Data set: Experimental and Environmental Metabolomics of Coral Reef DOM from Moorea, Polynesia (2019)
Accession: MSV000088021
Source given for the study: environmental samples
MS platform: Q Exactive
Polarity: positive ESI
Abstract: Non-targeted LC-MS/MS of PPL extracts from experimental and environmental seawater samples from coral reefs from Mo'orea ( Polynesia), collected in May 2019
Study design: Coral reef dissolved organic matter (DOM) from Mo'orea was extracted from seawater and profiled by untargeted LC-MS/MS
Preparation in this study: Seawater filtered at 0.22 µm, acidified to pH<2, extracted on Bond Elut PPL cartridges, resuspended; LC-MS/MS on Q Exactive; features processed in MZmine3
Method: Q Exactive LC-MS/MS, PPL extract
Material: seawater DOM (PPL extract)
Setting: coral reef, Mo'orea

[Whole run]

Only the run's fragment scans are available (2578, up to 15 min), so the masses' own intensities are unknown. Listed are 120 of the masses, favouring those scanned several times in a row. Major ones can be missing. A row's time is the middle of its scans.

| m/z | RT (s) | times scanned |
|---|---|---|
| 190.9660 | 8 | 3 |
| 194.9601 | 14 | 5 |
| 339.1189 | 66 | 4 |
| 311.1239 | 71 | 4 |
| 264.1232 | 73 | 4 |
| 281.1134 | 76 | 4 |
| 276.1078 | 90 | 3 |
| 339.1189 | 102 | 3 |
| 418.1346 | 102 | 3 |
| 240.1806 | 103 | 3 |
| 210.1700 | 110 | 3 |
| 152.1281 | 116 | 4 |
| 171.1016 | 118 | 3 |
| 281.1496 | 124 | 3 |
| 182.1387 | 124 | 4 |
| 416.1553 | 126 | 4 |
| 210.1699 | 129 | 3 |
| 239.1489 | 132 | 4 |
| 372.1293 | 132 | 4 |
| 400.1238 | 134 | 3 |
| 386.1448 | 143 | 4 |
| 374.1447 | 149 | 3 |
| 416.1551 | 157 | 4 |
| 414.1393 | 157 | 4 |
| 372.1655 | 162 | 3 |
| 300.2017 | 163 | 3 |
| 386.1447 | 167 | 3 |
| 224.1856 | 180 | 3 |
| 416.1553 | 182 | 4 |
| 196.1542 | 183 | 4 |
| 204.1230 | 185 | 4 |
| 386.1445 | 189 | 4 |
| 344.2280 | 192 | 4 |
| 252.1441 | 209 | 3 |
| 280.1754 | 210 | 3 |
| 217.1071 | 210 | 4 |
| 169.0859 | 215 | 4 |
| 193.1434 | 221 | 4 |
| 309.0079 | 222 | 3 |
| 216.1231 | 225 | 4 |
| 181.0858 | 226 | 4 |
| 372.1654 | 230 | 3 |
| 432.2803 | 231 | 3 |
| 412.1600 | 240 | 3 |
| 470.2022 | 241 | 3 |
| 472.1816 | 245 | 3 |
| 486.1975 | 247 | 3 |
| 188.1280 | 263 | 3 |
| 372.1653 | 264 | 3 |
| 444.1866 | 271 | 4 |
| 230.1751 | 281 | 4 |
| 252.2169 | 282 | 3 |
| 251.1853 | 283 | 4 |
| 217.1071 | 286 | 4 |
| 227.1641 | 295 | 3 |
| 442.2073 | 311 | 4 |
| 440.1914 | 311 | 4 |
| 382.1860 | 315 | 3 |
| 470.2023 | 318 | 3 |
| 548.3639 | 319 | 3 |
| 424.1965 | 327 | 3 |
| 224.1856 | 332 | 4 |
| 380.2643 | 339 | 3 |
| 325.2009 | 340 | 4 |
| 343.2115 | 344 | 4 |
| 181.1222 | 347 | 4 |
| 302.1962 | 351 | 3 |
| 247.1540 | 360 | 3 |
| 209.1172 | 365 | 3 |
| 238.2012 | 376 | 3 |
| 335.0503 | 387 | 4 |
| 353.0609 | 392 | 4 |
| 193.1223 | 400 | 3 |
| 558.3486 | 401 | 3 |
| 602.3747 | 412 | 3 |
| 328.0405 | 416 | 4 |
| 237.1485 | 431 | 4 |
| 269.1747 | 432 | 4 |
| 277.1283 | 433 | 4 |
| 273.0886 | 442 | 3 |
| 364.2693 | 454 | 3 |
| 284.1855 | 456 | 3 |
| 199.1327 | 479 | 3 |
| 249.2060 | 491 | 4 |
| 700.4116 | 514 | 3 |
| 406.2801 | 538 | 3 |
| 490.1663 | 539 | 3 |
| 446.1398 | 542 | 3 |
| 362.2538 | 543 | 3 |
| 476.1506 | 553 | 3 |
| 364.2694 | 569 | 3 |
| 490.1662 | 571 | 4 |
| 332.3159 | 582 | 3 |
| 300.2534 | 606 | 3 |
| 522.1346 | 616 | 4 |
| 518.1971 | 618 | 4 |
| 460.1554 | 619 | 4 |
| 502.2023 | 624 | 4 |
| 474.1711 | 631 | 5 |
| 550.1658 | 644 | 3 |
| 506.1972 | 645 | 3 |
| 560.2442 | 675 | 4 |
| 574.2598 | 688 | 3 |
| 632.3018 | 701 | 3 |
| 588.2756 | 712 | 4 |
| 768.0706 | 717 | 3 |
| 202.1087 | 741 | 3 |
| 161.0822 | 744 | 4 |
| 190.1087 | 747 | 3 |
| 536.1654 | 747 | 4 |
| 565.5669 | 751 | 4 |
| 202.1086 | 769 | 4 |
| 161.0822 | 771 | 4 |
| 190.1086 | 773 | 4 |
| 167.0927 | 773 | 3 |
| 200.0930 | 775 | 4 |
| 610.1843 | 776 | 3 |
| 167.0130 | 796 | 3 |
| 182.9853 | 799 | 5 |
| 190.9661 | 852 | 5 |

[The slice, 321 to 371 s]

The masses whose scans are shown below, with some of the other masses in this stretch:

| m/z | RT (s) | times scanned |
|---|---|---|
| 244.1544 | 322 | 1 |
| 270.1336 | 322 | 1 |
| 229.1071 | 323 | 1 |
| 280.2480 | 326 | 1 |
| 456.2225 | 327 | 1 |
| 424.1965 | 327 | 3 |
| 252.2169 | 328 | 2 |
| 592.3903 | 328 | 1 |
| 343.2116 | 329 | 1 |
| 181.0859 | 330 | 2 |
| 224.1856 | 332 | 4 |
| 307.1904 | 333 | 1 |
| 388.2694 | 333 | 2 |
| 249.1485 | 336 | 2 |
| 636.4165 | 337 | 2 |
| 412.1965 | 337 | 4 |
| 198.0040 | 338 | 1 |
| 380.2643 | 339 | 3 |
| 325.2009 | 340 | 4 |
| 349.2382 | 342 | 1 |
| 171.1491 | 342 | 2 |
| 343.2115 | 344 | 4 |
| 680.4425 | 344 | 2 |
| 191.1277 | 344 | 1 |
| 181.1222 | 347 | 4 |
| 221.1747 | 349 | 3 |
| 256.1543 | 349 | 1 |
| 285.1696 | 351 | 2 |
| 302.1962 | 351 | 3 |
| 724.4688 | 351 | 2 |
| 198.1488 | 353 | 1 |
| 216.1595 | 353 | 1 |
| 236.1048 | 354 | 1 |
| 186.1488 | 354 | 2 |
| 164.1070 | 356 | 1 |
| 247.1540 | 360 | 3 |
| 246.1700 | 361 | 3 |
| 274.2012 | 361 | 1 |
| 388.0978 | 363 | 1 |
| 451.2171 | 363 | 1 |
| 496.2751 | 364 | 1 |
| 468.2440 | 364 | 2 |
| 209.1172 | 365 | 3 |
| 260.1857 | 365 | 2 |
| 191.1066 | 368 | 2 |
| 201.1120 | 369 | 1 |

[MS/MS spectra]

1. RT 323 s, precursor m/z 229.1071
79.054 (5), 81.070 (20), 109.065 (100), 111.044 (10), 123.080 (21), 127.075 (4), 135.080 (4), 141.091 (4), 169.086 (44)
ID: Likely formula C11H16O5 ([M+H]+, ion C11H17O5+). Confidence 0.95.
Peaks:
79.054 C6H7+
81.070 C6H9+
109.065 C7H9O+
111.044 C6H7O2+
123.080 C8H11O+
127.075 C7H11O2+
135.080 C9H11O+ (C2H6O4 lost)
141.091 C8H13O2+ (C3H4O3 lost)
169.086 C9H13O3+ (C2H4O2 lost)

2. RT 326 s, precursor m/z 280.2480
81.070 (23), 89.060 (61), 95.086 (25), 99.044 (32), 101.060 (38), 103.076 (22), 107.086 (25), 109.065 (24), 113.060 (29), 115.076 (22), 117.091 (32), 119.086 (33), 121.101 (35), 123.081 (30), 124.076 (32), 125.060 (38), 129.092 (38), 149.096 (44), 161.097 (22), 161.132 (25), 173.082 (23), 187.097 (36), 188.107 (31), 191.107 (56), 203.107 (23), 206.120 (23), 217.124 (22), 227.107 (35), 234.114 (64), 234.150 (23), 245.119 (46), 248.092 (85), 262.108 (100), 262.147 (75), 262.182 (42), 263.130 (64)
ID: Ion formula probably C14H34NO4+. This spectrum alone may not be enough to confirm it.

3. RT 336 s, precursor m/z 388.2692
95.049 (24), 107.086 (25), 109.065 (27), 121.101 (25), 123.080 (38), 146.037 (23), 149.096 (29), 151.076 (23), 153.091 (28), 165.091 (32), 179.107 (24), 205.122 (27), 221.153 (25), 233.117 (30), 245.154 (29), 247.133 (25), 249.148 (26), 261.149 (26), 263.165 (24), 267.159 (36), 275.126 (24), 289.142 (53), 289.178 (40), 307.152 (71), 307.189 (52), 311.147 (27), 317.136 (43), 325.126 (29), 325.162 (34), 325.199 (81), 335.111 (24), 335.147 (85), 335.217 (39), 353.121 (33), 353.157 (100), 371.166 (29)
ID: Ion formula probably C20H38NO6+. A better scan would help confirm this. Much of the strong signal is not assigned to this ion.

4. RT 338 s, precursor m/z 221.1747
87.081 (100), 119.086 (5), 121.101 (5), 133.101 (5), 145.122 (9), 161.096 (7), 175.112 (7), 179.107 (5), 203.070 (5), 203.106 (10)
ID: Likely formula C11H24O4 ([M+H]+, ion C11H25O4+). Confidence 0.98.
Peaks:
87.081 C5H11O+
119.086 C9H11+
121.101 C9H13+
133.101 C10H13+
145.122 C8H17O2+ (C3H8O2 lost)

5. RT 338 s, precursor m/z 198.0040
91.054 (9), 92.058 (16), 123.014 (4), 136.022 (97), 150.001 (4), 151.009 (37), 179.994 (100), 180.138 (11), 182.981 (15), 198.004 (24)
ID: Likely formula C8H7NOS2 ([M+H]+, ion C8H8NOS2+). Confidence 0.88.
Peaks:
91.054 C7H7+
136.022 C7H6NS+ (CH2OS lost)
150.001 C7H4NOS+ (CH4S lost)
151.009 C7H5NOS+•
179.994 C8H6NS2+ (H2O lost)
182.981 C7H5NOS2+•
198.004 C8H8NOS2+ precursor
Structure candidates for C8H7NOS2 [M+H]+, most likely first:
21% 2-methylsulfinyl-1,3-benzothiazole, CS(=O)c1nc2ccccc2s1 (in silico)
79% something else

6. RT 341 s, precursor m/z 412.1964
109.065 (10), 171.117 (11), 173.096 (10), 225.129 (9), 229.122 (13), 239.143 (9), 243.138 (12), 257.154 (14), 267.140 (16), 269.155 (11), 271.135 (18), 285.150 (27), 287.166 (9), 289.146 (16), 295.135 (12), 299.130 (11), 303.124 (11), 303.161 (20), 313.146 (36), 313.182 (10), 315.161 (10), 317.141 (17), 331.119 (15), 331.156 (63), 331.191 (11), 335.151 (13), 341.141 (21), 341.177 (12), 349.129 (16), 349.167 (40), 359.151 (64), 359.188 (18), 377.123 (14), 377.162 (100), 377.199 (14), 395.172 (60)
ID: The ion is C20H30NO8+. A better scan would help confirm this.

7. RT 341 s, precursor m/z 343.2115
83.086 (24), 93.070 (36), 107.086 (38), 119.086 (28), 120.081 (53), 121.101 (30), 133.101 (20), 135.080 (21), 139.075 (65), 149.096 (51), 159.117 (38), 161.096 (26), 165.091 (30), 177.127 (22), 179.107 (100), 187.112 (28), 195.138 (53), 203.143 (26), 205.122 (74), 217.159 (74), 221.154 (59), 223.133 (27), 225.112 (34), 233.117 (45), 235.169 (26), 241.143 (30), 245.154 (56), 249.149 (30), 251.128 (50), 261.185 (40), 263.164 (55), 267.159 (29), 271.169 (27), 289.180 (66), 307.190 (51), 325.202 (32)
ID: Precursor loses H2O to 325.202, 2 H2O to 307.190, 3 H2O to 289.180. Ranked ion formulas (unconfirmed): C18H31O6+, score 0.86. Assuming C18H31O6+: peaks explained: 325.202 C18H29O5+, 307.190 C18H27O4+, 289.180 C18H25O3+, 271.169 C18H23O2+, 267.159 C15H23O4+, 263.164 C16H23O3+, 261.185 C17H25O2+, 249.149 C15H21O3+, 245.154 C16H21O2+, 241.143 C13H21O4+, 235.169 C15H23O2+, 225.112 C12H17O4+, 223.133 C13H19O3+, 221.154 C14H21O2+, 217.159 C15H21O+, 195.138 C12H19O2+, 187.112 C13H15O+, 179.107 C11H15O2+, 177.127 C12H17O+, 165.091 C10H13O2+, 161.096 C11H13O+, 159.117 C12H15+, 149.096 C10H13O+, 139.075 C8H11O2+, 135.080 C9H11O+, 133.101 C10H13+, 121.101 C9H13+, 119.086 C9H11+, 107.086 C8H11+, 93.070 C7H9+, 83.086 C6H11+. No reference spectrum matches.

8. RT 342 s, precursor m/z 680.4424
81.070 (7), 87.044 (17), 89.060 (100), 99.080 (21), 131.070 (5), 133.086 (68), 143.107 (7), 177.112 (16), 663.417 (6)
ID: [M+NH4]+ of C30H62O15; a weak lead is OCCOCCOCCOCCOCCOCCOCCCCOCCOCCOCCOCCOCCOCCOCCO or something close to it. Confidence 0.52.
Peaks:
81.070 C6H9+
87.044 C4H7O2+
89.060 C4H9O2+
99.080 C6H11O+
131.070 C6H11O3+
133.086 C6H13O3+
143.107 C8H15O2+
177.112 C8H17O4+
663.417 C30H63O15+ (NH3 lost)

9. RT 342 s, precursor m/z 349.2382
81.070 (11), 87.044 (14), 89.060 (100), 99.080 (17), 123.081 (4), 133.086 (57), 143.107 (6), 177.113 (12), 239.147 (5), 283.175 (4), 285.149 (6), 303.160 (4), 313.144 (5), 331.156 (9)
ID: Ion formula probably C21H33O4+. Confidence 0.72.
Peaks:
81.070 C6H9+
87.044 C4H7O2+
99.080 C6H11O+
123.081 C8H11O+
143.107 C8H15O2+

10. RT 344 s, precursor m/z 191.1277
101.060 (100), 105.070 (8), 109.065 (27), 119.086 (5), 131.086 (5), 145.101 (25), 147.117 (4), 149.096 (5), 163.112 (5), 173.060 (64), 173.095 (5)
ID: Likely formula C9H18O4 ([M+H]+, ion C9H19O4+). Confidence 0.88.
Peaks:
101.060 C5H9O2+ (C4H10O2 lost)
105.070 C8H9+
109.065 C7H9O+
119.086 C9H11+
Structure candidates for C9H18O4 [M+H]+, most likely first:
11% 1-(1-methoxypropan-2-yloxy)propan-2-yl acetate, COCC(C)OCC(C)OC(C)=O
89% something else

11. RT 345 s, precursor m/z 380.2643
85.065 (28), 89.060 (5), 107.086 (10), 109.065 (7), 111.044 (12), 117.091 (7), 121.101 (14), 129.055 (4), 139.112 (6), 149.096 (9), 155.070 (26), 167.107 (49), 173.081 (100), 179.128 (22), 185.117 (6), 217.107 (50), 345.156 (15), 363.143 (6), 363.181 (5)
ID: Likely formula C18H34O7 ([M+NH4]+, ion C18H38NO7+). Confidence 0.84.
Peaks:
85.065 C5H9O+
89.060 C4H9O2+
107.086 C8H11+
109.065 C7H9O+
111.044 C6H7O2+
117.091 C6H13O2+
121.101 C9H13+
129.055 C6H9O3+
139.112 C9H15O+
149.096 C10H13O+
155.070 C8H11O3+
167.107 C10H15O2+
173.081 C8H13O4+
179.128 C8H19O4+
185.117 C10H17O3+

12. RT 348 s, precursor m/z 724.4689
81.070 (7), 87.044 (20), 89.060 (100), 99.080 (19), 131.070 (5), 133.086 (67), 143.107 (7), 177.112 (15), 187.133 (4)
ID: Likely formula C32H66O16 ([M+NH4]+, ion C32H70NO16+). Confidence 0.80. Class: Organooxygen compounds.
Peaks:
81.070 C6H9+
87.044 C4H7O2+
89.060 C4H9O2+
99.080 C6H11O+
131.070 C6H11O3+
133.086 C6H13O3+
143.107 C8H15O2+
177.112 C8H17O4+
187.133 C10H19O3+

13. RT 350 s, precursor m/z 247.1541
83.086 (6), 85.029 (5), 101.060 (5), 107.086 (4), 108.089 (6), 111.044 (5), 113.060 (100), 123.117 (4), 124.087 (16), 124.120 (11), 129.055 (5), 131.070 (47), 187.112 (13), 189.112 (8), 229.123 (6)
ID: Likely formula C12H22O5 ([M+H]+, ion C12H23O5+). Confidence 0.90.
Peaks:
83.086 C6H11+
85.029 C4H5O2+
101.060 C5H9O2+
107.086 C8H11+
111.044 C6H7O2+
113.060 C6H9O2+
123.117 C9H15+
129.055 C6H9O3+
131.070 C6H11O3+
189.112 C9H17O4+ (C3H6O lost)

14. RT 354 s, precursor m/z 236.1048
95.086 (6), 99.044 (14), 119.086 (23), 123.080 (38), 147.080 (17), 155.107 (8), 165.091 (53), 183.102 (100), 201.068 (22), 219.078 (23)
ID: The ion is C11H19KNO2+. Another ion of the same compound would help confirm this. Confidence 0.97.
Peaks:
95.086 C7H11+
99.044 C5H7O2+
119.086 C9H11+
123.080 C8H11O+
147.080 C10H11O+
155.107 C9H15O2+ (C2H4KN lost)
165.091 C10H13O2+
201.068 C11H14KO+ (H2O + NH3 lost)
219.078 C11H16KO2+ (NH3 lost)

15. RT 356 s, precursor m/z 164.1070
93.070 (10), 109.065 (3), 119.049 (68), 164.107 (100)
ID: The ion is C10H14NO+. Confidence 1.00.
Peaks:
93.070 C7H9+ (C3H5NO lost)
109.065 C7H9O+ (C3H5N lost)
119.049 C8H7O+ (C2H7N lost)
164.107 C10H14NO+ precursor

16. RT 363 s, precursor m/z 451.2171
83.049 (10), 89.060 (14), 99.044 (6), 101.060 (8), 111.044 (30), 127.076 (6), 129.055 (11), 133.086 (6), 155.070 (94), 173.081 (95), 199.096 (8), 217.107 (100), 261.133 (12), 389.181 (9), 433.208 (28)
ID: The ion is C20H35O11+. Confidence 1.00. Class: Carboxylic acids and derivatives.
Peaks:
83.049 C5H7O+
89.060 C4H9O2+
99.044 C5H7O2+
101.060 C5H9O2+
111.044 C6H7O2+
127.076 C7H11O2+
129.055 C6H9O3+
133.086 C6H13O3+
155.070 C8H11O3+
173.081 C8H13O4+
199.096 C10H15O4+
217.107 C10H17O5+
261.133 C12H21O6+
389.181 C18H29O9+ (C2H6O2 lost)
433.208 C20H33O10+ (H2O lost)

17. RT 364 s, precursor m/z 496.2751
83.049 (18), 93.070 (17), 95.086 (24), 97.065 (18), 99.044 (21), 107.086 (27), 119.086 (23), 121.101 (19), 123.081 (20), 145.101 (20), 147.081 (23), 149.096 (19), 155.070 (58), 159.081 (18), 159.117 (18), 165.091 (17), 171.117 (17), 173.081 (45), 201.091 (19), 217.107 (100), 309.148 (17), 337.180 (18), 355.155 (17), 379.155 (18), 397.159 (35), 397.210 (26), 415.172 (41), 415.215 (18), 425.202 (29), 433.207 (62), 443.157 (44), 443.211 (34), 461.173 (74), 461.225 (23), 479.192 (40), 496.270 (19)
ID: Ion formula probably C22H42NO11+. A better scan would help confirm this. Confidence 0.84.
Peaks:
83.049 C5H7O+
93.070 C7H9+
95.086 C7H11+
97.065 C6H9O+
99.044 C5H7O2+
107.086 C8H11+
119.086 C9H11+
121.101 C9H13+
123.081 C8H11O+
145.101 C11H13+
147.081 C10H11O+
149.096 C10H13O+
155.070 C8H11O3+
159.081 C11H11O+
159.117 C12H15+
165.091 C10H13O2+
171.117 C13H15+
173.081 C8H13O4+
201.091 C13H13O2+
217.107 C10H17O5+
397.210 C20H31NO7+•
425.202 C18H33O11+ (C4H9N lost)
433.207 C20H33O10+
496.270 C22H42NO11+ precursor

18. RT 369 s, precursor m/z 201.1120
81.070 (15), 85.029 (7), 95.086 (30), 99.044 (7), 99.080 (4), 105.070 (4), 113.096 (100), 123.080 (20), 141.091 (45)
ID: Likely formula C10H16O4 ([M+H]+, ion C10H17O4+). Confidence 0.87.
Peaks:
81.070 C6H9+
85.029 C4H5O2+
95.086 C7H11+
99.044 C5H7O2+
99.080 C6H11O+
105.070 C8H9+
113.096 C7H13O+ (C3H4O3 lost)
123.080 C8H11O+ (C2H6O3 lost)
141.091 C8H13O2+ (C2H4O2 lost)

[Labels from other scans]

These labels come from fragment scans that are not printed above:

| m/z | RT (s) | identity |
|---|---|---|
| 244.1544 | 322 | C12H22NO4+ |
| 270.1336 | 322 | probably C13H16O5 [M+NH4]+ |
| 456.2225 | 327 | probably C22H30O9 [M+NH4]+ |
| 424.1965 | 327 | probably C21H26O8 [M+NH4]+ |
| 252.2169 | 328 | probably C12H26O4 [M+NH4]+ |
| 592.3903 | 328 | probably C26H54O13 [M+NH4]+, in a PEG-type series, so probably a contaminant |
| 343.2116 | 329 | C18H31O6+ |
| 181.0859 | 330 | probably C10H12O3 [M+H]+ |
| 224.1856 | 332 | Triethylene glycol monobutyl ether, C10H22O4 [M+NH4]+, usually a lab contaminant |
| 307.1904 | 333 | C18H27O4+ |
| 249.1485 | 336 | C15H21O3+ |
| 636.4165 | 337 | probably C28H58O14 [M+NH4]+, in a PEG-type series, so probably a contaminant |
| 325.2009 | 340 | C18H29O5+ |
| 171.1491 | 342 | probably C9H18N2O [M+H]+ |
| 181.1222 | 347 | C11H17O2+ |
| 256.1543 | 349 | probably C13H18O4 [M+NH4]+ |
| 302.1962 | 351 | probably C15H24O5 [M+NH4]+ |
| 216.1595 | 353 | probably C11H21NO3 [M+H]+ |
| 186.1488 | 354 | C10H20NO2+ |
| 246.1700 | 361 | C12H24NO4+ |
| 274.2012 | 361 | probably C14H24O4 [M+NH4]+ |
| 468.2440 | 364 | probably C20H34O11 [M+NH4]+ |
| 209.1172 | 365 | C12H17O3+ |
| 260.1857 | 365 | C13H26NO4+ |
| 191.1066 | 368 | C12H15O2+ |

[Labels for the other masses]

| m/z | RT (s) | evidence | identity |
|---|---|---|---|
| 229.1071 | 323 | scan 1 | probably C11H16O5 [M+H]+ |
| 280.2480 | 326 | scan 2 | tentatively C14H34NO4+ |
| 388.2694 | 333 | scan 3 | tentatively C20H38NO6+ (the spectrum may be mixed) |
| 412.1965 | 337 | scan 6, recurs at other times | probably C20H30NO8+ (perhaps background, or a peak's tail) |
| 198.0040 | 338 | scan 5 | probably C8H7NOS2 [M+H]+ |
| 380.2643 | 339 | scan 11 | probably C18H34O7 [M+NH4]+ |
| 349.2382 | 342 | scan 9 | tentatively C21H33O4+ |
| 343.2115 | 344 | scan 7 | unknown |
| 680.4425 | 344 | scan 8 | tentatively OCCOCCOCCOCCOCCOCCOCCCCOCCOCCOCCOCCOCCOCCOCCO or an isomer, C30H62O15 [M+NH4]+, usually a lab contaminant |
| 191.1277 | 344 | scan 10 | probably C9H18O4 [M+H]+ |
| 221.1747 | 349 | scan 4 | probably C11H24O4 [M+H]+ |
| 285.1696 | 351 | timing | probably [M+H]+ of the molecule that gives 302.1962 (C15H24O5) |
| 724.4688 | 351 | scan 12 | probably C32H66O16 [M+NH4]+, in a PEG-type series, so probably a contaminant |
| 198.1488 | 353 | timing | probably [M+H-H2O]+ of the molecule that gives 216.1595 (C11H21NO3) |
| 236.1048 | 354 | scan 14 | probably C11H19KNO2+ |
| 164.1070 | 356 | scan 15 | C10H14NO+ |
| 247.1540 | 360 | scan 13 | probably C12H22O5 [M+H]+ |
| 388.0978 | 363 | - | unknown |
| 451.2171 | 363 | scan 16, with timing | probably [M+H]+ of the molecule that gives 468.2440 (C20H34O11) |
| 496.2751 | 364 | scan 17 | tentatively C22H42NO11+ |
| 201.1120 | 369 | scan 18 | probably C10H16O4 [M+H]+ |

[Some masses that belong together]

- At 351 s, 2 masses probably come from one molecule, C15H24O5: 302.1962 [M+NH4]+ and 285.1696 [M+H]+.
- At 353 s, 2 masses probably come from one molecule, C11H21NO3: 216.1595 [M+H]+ and 198.1488 [M+H-H2O]+.
- At 364 s, 2 masses probably come from one molecule, C20H34O11: 468.2440 [M+NH4]+ and 451.2171 [M+H]+.